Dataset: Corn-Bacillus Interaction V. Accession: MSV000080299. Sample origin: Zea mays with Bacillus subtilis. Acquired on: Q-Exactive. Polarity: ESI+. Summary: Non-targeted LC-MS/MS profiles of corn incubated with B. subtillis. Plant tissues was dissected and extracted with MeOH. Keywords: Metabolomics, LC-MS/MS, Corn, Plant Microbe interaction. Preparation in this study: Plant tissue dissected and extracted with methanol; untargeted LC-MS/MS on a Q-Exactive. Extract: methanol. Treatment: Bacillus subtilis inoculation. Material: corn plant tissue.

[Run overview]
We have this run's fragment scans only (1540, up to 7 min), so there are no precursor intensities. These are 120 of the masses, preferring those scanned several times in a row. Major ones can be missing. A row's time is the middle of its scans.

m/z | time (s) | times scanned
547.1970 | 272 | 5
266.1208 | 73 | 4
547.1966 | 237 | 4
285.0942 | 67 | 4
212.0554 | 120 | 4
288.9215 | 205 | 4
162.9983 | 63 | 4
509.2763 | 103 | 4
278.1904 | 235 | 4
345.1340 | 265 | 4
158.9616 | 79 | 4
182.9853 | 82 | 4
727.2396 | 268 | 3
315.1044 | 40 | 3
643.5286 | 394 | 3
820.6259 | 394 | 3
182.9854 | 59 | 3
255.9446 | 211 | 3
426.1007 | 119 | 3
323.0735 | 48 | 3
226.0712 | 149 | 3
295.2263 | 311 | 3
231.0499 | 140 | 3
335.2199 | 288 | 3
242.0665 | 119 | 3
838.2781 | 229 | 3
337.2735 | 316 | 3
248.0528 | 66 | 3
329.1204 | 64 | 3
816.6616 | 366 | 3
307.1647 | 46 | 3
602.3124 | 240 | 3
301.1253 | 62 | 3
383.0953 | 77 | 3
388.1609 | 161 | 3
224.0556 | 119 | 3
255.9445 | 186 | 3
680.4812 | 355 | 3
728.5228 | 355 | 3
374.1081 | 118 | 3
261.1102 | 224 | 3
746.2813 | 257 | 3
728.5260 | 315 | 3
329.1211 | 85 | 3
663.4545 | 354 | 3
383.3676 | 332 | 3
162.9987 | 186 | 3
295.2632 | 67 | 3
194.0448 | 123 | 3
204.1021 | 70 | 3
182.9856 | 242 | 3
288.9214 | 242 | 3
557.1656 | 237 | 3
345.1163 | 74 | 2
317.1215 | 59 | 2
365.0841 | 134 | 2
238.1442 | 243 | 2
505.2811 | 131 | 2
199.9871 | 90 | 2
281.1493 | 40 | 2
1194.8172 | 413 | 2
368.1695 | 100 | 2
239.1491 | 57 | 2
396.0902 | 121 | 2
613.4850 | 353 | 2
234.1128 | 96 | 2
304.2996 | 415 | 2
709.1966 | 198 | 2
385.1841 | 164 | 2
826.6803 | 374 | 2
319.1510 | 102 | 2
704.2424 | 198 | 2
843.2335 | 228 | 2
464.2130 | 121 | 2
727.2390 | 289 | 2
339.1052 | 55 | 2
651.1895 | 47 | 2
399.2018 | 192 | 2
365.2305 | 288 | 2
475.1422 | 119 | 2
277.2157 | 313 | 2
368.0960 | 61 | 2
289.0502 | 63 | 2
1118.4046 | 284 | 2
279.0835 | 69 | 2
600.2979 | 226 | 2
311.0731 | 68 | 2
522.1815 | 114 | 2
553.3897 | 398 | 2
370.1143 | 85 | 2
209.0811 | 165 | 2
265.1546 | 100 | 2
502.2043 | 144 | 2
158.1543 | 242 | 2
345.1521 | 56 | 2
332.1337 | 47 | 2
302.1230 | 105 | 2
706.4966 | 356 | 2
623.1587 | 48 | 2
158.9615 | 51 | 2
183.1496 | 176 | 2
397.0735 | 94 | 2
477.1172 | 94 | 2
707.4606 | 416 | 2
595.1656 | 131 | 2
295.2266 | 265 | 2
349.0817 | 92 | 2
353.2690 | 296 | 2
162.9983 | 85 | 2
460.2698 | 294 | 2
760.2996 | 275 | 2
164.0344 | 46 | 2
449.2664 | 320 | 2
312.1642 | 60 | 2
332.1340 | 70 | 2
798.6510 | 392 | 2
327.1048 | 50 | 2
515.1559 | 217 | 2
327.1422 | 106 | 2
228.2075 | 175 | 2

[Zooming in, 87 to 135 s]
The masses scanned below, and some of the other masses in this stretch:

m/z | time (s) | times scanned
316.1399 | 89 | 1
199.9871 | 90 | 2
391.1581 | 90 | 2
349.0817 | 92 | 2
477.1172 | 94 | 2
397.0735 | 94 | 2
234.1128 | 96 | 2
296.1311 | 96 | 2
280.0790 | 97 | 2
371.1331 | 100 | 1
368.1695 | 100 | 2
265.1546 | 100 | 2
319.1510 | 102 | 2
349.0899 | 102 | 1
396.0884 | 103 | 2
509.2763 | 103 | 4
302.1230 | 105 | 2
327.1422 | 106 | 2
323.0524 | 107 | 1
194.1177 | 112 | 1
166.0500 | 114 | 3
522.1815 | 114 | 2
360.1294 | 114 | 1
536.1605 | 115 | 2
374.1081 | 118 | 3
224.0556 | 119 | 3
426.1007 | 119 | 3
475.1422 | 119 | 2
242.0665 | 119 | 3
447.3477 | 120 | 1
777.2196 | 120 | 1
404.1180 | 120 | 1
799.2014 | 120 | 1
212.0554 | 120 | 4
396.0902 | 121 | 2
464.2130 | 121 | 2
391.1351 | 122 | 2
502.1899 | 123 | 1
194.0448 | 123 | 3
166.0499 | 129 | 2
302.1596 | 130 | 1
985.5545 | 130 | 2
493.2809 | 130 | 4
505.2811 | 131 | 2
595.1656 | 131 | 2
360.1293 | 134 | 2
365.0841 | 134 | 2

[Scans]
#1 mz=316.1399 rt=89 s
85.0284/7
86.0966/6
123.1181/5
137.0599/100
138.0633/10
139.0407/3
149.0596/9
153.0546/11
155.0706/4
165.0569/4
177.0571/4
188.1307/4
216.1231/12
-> C14H22NO7+; most likely C14H21NO7 as [M+H]+. No structure assigned. Confidence 0.90.
Peaks: 85.0284: C4H5O2+; 86.0966: C5H12N+; 137.0599: C8H9O2+ loss of C6H13NO5; 149.0596: C9H9O2+ loss of C5H13NO5; 153.0546: C8H9O3+ loss of C6H13NO4; 155.0706: C8H11O3+ loss of C6H11NO4; 216.1231: C10H18NO4+ loss of C4H4O3

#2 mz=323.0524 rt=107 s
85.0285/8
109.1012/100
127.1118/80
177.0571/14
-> [M+K]+ of C13H16O7; a weak lead is Benzoyl-beta-D-glucoside, O=C(OC1OC(CO)C(O)C(O)C1O)c1ccccc1 or something close to it. Another ion of the same compound would help confirm this. Confidence 0.64.
Peaks: 85.0285: C4H5O2+; 109.1012: C8H13+

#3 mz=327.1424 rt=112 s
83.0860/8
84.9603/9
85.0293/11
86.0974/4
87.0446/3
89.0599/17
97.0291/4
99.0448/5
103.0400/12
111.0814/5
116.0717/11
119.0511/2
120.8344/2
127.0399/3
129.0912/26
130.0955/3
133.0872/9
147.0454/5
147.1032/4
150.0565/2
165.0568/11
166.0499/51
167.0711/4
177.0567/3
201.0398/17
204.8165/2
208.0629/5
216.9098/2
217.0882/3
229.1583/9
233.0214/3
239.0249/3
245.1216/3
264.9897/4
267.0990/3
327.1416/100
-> Ion formula probably C14H24NaO7+. Another ion of the same compound would help confirm this.

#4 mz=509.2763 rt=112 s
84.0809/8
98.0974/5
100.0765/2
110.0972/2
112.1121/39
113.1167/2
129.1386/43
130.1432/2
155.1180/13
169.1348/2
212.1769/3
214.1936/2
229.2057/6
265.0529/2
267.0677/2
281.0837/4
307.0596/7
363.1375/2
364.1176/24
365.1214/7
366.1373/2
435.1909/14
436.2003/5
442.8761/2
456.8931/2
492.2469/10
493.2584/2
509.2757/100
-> C28H37N4O5+; most likely C28H36N4O5 as [M+H]+. No structure assigned. Confidence 0.80.
Peaks: 84.0809: C5H10N+; 98.0974: C6H12N+; 100.0765: C5H10NO+; 112.1121: C7H14N+; 129.1386: C7H17N2+; 155.1180: C8H15N2O+; 307.0596: C18H11O5+; 364.1176: C21H18NO5+ loss of C7H19N3; 435.1909: C25H27N2O5+ loss of C3H10N2; 436.2003: C25H28N2O5+•; 509.2757: C28H37N4O5+ precursor

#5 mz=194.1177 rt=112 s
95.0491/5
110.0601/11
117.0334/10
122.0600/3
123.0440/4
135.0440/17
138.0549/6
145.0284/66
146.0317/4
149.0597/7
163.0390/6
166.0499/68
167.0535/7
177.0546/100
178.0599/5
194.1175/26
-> Ion formula probably C11H16NO2+. Some main peaks are unassigned, so the spectrum may be mixed.

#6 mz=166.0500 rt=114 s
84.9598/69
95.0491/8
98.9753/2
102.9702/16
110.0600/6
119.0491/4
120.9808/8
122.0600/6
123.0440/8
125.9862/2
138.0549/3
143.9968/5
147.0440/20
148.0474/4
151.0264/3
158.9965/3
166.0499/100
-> Composition C8H8NO3+; not identified further. Possibly formed in the source. Some main peaks are unassigned, so the spectrum may be mixed.

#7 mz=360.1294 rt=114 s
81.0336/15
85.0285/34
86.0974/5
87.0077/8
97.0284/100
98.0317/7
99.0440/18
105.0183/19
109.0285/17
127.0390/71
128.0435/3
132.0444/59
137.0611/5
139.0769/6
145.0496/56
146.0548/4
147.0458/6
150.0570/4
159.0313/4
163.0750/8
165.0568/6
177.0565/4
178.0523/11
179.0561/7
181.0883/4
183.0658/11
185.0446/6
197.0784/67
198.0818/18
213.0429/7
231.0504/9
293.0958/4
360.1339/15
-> Ion formula probably C15H22NO9+. Confidence 0.88.
Peaks: 81.0336: C5H5O+; 85.0285: C4H5O2+; 87.0077: C3H3O3+; 97.0284: C5H5O2+; 99.0440: C5H7O2+; 105.0183: C3H5O4+; 109.0285: C6H5O2+; 127.0390: C6H7O3+; 145.0496: C6H9O4+; 163.0750: C10H11O2+ loss of C5H11NO7; 183.0658: C9H11O4+ loss of C6H11NO5; 185.0446: C8H9O5+ loss of C7H13NO4; 231.0504: C9H11O7+ loss of C6H11NO2

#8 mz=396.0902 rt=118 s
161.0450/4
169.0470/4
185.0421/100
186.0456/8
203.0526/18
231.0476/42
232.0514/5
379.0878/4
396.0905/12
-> Likely DIMBOA + O-Hex, COc1ccc2c(c1)OC(OC1OC(CO)C(O)C(O)C1O)C(=O)N2O or a close isomer (C15H19NO10, [M+Na]+). Confidence 0.86.
Peaks: 185.0421: C6H10NaO5+; 203.0526: C6H12NaO6+ loss of C9H7NO4; 231.0476: C7H12NaO7+ loss of C8H7NO3; 396.0905: C15H19NNaO10+ precursor

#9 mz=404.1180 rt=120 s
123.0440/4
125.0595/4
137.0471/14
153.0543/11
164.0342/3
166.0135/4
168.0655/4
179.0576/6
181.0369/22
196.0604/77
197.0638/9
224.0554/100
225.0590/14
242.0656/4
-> [M+H]+ of C16H21NO11; a weak lead is COc1ccc2c(c1OC)OC(OC1OC(CO)C(O)C(O)C1O)C(=O)N2O or something close to it. Confidence 0.58. Likely class: Organooxygen compounds.
Peaks: 137.0471: C7H7NO2+•; 153.0543: C8H9O3+; 181.0369: C8H7NO4+•; 196.0604: C9H10NO4+; 224.0554: C10H10NO5+ loss of C6H12O6

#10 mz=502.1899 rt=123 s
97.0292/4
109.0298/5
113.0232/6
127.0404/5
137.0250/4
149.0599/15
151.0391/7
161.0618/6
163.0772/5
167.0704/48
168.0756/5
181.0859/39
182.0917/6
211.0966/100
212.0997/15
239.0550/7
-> Ion formula probably C20H33NNaO12+. Another ion of the same compound would help confirm this. Confidence 0.55.
Peaks: 113.0232: C5H5O3+; 149.0599: C9H9O2+; 151.0391: C8H7O3+; 167.0704: C9H11O3+; 181.0859: C10H13O3+; 211.0966: C11H15O4+; 239.0550: C11H11O6+

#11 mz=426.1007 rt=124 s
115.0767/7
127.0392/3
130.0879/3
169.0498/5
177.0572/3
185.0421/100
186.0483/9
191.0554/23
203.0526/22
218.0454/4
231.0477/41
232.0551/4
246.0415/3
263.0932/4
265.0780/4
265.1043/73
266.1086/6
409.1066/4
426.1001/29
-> Elutes with scan 9, and the two masses fit one molecule, C16H21NO11, as [M+H]+ there and [M+Na]+ here. The ion is then C16H21NNaO11+.
Peaks: 169.0498: C8H9O4+; 185.0421: C6H10NaO5+; 191.0554: C7H11O6+; 203.0526: C6H12NaO6+; 231.0477: C7H12NaO7+ loss of C9H9NO4; 265.1043: C12H18NaO5+ loss of C4H3NO6; 426.1001: C16H21NNaO11+ precursor
Structure candidates for C16H21NO11 [M+Na]+, most likely first: COc1ccc2c(c1OC)OC(OC1OC(CO)C(O)C(O)C1O)C(=O)N2O (0.38); COc1ccc2c(c1)OC(O)(C1(O)C(O)OC(CO)C(O)C1O)C(=O)N2OC (0.04); COc1cc2c(cc1OC)N(O)C(=O)C(OC1OC(CO)C(O)C(O)C1O)O2 (in silico) (0.03); COc1c(CO)ccc2c1OC(OC1OC(CO)C(O)C(O)C1O)C(=O)N2O (0.03); other (0.52)

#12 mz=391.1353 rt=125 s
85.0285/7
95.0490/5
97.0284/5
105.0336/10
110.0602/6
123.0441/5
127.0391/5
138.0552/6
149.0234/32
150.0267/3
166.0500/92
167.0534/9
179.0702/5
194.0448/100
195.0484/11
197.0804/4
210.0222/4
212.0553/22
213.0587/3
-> Appears at about the same time as scan 8, and together they fit one molecule, C15H19NO10, as [M+Na]+ there and [M+NH4]+ here. Likely DIMBOA + O-Hex, COc1ccc2c(c1)OC(OC1OC(CO)C(O)C(O)C1O)C(=O)N2O or a close isomer (C15H19NO10, [M+NH4]+). Confidence 0.89. Likely class: Organooxygen compounds.
Peaks: 85.0285: C4H5O2+; 95.0490: C6H7O+; 97.0284: C5H5O2+; 105.0336: C7H5O+; 110.0602: C6H8NO+; 123.0441: C7H7O2+; 127.0391: C6H7O3+; 138.0552: C7H8NO2+; 149.0234: C8H5O3+; 166.0500: C8H8NO3+; 179.0702: C10H11O3+; 194.0448: C9H8NO4+ loss of C6H15NO6; 212.0553: C9H10NO5+ loss of C6H13NO5

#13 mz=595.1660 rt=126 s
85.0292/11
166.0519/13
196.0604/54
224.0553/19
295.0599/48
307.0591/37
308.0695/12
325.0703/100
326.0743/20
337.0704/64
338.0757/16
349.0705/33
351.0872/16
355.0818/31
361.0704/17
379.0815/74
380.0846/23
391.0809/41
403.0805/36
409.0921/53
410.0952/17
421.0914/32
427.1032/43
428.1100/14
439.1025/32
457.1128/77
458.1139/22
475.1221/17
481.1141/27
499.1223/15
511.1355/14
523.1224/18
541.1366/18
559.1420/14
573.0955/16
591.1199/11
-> Composition C27H31O15+; not identified further.

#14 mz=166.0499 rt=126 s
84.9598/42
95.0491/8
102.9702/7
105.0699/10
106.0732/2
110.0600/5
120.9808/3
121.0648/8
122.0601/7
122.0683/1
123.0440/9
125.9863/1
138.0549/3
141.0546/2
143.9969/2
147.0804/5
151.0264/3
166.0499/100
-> Composition C8H8NO3+; not identified further. Possibly formed in the source.

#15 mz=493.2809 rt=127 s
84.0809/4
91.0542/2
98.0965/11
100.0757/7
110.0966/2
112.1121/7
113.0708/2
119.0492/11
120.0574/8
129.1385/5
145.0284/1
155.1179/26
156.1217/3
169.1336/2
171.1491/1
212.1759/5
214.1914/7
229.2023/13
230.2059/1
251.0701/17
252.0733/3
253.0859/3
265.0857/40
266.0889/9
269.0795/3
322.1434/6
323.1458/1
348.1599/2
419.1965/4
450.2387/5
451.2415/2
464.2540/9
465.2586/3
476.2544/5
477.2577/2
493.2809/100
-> [M+H]+ of C28H36N4O4; a weak lead is O=C1C2c3cc(ccc3OC2c2ccc(O)cc2)C2CC(O)=NCCCN1CCCCNCCCN2 or something close to it. Confidence 0.52. Likely class: 2-arylbenzofuran flavonoids.
Peaks: 84.0809: C5H10N+; 91.0542: C7H7+; 98.0965: C6H12N+; 100.0757: C5H10NO+; 110.0966: C7H12N+; 112.1121: C7H14N+; 113.0708: C5H9N2O+; 119.0492: C8H7O+; 120.0574: C8H8O+•; 129.1385: C7H17N2+; 155.1179: C8H15N2O+; 169.1336: C9H17N2O+; 212.1759: C11H22N3O+; 214.1914: C11H24N3O+; 229.2023: C11H25N4O+; 251.0701: C16H11O3+; 253.0859: C16H13O3+; 265.0857: C17H13O3+; 322.1434: C20H20NO3+ loss of C8H17N3O; 348.1599: C22H22NO3+ loss of C6H15N3O; 419.1965: C25H27N2O4+ loss of C3H10N2; 450.2387: C26H32N3O4+ loss of C2H5N; 464.2540: C27H34N3O4+ loss of CH3N; 476.2544: C28H34N3O4+ loss of NH3; 493.2809: C28H37N4O4+ precursor
Structure candidates for C28H36N4O4 [M+H]+, most likely first: O=C1C2c3cc(ccc3OC2c2ccc(O)cc2)C2CC(O)=NCCCN1CCCCNCCCN2 (0.35); O=C1CC2NCCCNCCCCN(CCCN1)C(=O)C=Cc1ccc(O)c(c1)Oc1ccc2cc1 (0.12); O=C1CC2NCCCNCCCCN(CCCN1)C(=O)C1c3c(cccc32)OC1c1ccc(O)cc1 (0.11); O=C1CC2NCCCCNCCCN(CCCN1)C(=O)C1c3cc2ccc3OC1c1ccc(O)cc1 (0.06); other (0.36)

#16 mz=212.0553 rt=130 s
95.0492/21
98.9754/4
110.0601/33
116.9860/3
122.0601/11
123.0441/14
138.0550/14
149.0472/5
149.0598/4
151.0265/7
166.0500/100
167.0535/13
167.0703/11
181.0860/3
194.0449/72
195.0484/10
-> Likely DIMBOA, COc1ccc2c(c1)OC(O)C(=O)N2O (C9H9NO5, [M+H]+). Confidence 0.78. Likely class: Benzoxazines.
Peaks: 95.0492: C6H7O+ loss of C3H3NO4; 110.0601: C6H8NO+ loss of C3H2O4; 122.0601: C7H8NO+ loss of C2H2O4; 123.0441: C7H7O2+ loss of C2H3NO3; 138.0550: C7H8NO2+ loss of C2H2O3; 166.0500: C8H8NO3+ loss of CH2O2; 194.0449: C9H8NO4+ loss of H2O
Structure candidates for C9H9NO5 [M+H]+, most likely first: DIMBOA, COc1ccc2c(c1)OC(O)C(=O)N2O (0.78); other (0.22)

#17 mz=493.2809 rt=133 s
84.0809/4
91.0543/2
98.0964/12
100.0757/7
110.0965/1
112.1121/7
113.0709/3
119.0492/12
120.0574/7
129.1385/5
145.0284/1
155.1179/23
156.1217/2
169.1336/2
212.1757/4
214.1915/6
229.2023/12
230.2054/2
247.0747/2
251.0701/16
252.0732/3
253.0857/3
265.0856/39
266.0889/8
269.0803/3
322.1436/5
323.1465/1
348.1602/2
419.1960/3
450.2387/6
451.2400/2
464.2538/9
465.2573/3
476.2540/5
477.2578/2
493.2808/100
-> C28H37N4O4+; most likely C28H36N4O4 as [M+H]+. No structure assigned. Confidence 0.93.
Peaks: 84.0809: C5H10N+; 91.0543: C7H7+; 98.0964: C6H12N+; 100.0757: C5H10NO+; 112.1121: C7H14N+; 113.0709: C5H9N2O+; 119.0492: C8H7O+; 120.0574: C8H8O+•; 129.1385: C7H17N2+; 155.1179: C8H15N2O+; 169.1336: C9H17N2O+; 212.1757: C11H22N3O+; 214.1915: C11H24N3O+; 229.2023: C11H25N4O+; 247.0747: C17H11O2+; 251.0701: C16H11O3+; 253.0857: C16H13O3+; 265.0856: C17H13O3+; 269.0803: C16H13O4+; 322.1436: C20H20NO3+ loss of C8H17N3O; 348.1602: C22H22NO3+ loss of C6H15N3O; 419.1960: C25H27N2O4+ loss of C3H10N2; 450.2387: C26H32N3O4+ loss of C2H5N; 464.2538: C27H34N3O4+ loss of CH3N; 476.2540: C28H34N3O4+ loss of NH3; 493.2808: C28H37N4O4+ precursor
Structure candidates for C28H36N4O4 [M+H]+, most likely first: O=C1C2c3cc(ccc3OC2c2ccc(O)cc2)C2CC(O)=NCCCN1CCCCNCCCN2 (0.27); O=C1CC2NCCCNCCCCN(CCCN1)C(=O)C=Cc1ccc(O)c(c1)Oc1ccc2cc1 (0.15); O=C1CC2NCCCNCCCCN(CCCN1)C(=O)C1c3c(cccc32)OC1c1ccc(O)cc1 (0.14); other (0.44)

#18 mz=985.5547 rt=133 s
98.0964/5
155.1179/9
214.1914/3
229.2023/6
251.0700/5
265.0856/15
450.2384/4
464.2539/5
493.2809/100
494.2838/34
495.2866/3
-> Ion formula probably C56H73N8O8+. Confidence 0.62.
Peaks: 98.0964: C6H12N+; 155.1179: C8H15N2O+; 229.2023: C11H25N4O+; 251.0700: C16H11O3+

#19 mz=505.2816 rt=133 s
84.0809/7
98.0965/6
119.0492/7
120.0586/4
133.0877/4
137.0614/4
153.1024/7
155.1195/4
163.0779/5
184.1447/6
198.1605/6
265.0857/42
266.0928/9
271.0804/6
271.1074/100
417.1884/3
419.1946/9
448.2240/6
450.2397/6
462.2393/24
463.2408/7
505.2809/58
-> Ion formula probably C29H37N4O4+. Another ion of the same compound would help confirm this. Confidence 0.80.
Peaks: 84.0809: C5H10N+; 98.0965: C6H12N+; 119.0492: C8H7O+; 153.1024: C8H13N2O+; 184.1447: C9H18N3O+; 198.1605: C10H20N3O+; 265.0857: C17H13O3+; 266.0928: C15H12N3O2+; 271.1074: C15H15N2O3+; 448.2240: C26H30N3O4+ loss of C3H7N; 450.2397: C26H32N3O4+ loss of C3H5N; 462.2393: C27H32N3O4+ loss of C2H5N; 505.2809: C29H37N4O4+ precursor

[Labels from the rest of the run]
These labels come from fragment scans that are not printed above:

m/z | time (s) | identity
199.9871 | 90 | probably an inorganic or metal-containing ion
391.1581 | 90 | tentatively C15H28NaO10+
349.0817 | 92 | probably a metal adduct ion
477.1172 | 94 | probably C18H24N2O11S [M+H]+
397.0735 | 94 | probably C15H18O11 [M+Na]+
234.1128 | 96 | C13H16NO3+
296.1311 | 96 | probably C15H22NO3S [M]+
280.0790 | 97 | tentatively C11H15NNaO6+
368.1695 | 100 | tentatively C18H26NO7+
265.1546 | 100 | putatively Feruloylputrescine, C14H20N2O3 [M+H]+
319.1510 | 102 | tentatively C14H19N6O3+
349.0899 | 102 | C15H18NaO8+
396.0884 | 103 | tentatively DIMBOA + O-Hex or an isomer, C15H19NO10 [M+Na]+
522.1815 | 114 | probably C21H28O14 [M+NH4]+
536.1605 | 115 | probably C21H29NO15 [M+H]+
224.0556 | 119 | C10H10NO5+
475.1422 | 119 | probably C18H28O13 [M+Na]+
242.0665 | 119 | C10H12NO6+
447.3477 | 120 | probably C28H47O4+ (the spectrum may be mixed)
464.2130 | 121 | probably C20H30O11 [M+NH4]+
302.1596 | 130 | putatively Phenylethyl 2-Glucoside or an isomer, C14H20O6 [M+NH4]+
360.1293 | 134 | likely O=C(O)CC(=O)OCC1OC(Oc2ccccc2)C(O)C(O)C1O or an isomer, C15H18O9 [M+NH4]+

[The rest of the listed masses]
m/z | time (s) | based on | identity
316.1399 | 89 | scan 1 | probably C14H21NO7 [M+H]+
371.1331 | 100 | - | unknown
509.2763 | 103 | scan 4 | probably C28H36N4O5 [M+H]+
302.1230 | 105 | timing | probably [M+NH4]+ of the molecule that gives 323.0524 (tentatively Benzoyl-beta-D-glucoside or an isomer)
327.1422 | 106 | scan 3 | tentatively C14H24NaO7+
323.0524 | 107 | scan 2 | tentatively Benzoyl-beta-D-glucoside or an isomer, C13H16O7 [M+K]+
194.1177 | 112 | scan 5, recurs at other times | tentatively C11H16NO2+ (the spectrum may be mixed) (perhaps background, or a peak's tail)
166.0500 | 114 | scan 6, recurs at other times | probably C8H8NO3+ (the spectrum may be mixed) (perhaps background, or a peak's tail)
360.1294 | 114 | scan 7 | tentatively C15H22NO9+
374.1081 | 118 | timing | probably [M+H]+ of the molecule that gives 391.1351 (likely DIMBOA + O-Hex or an isomer)
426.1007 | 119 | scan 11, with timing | probably [M+Na]+ of the molecule that gives 404.1180 (C16H21NO11)
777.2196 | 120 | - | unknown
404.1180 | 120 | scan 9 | tentatively COc1ccc2c(c1OC)OC(OC1OC(CO)C(O)C(O)C1O)C(=O)N2O or an isomer, C16H21NO11 [M+H]+
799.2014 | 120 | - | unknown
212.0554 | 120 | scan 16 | likely DIMBOA, C9H9NO5 [M+H]+
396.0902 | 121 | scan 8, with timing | probably [M+Na]+ of the molecule that gives 391.1351 (likely DIMBOA + O-Hex or an isomer)
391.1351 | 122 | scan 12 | likely DIMBOA + O-Hex or an isomer, C15H19NO10 [M+NH4]+
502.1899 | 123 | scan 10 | tentatively C20H33NNaO12+
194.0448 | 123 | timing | probably [M+H-H2O]+ of the molecule that gives 212.0554 (likely DIMBOA)
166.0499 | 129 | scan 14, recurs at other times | probably C8H8NO3+ (perhaps background, or a peak's tail)
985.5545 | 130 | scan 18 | tentatively C56H73N8O8+
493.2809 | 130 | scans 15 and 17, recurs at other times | tentatively O=C1C2c3cc(ccc3OC2c2ccc(O)cc2)C2CC(O)=NCCCN1CCCCNCCCN2 or an isomer, C28H36N4O4 [M+H]+ (perhaps background, or a peak's tail)
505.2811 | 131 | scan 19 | tentatively C29H37N4O4+
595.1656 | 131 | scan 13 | probably C27H31O15+
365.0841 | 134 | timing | probably [M+Na]+ of the molecule that gives 360.1293 (likely O=C(O)CC(=O)OCC1OC(Oc2ccccc2)C(O)C(O)C1O or an isomer)

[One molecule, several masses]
- At 107 s, 2 masses probably come from one molecule, tentatively Benzoyl-beta-D-glucoside or an isomer (C13H16O7): 323.0524 [M+K]+ and 302.1230 [M+NH4]+.
- At 120 s, 2 masses probably come from one molecule, tentatively COc1ccc2c(c1OC)OC(OC1OC(CO)C(O)C(O)C1O)C(=O)N2O or an isomer (C16H21NO11): 404.1180 [M+H]+ and 426.1007 [M+Na]+.
- At 120 s, 2 masses probably come from one molecule, likely DIMBOA (C9H9NO5): 212.0554 [M+H]+ and 194.0448 [M+H-H2O]+.
- At 122 s, 3 masses probably come from one molecule, likely DIMBOA + O-Hex or an isomer (C15H19NO10): 391.1351 [M+NH4]+, 374.1081 [M+H]+ and 396.0902 [M+Na]+.
- At 134 s, 2 masses probably come from one molecule, likely O=C(O)CC(=O)OCC1OC(Oc2ccccc2)C(O)C(O)C1O or an isomer (C15H18O9): 360.1293 [M+NH4]+ and 365.0841 [M+Na]+.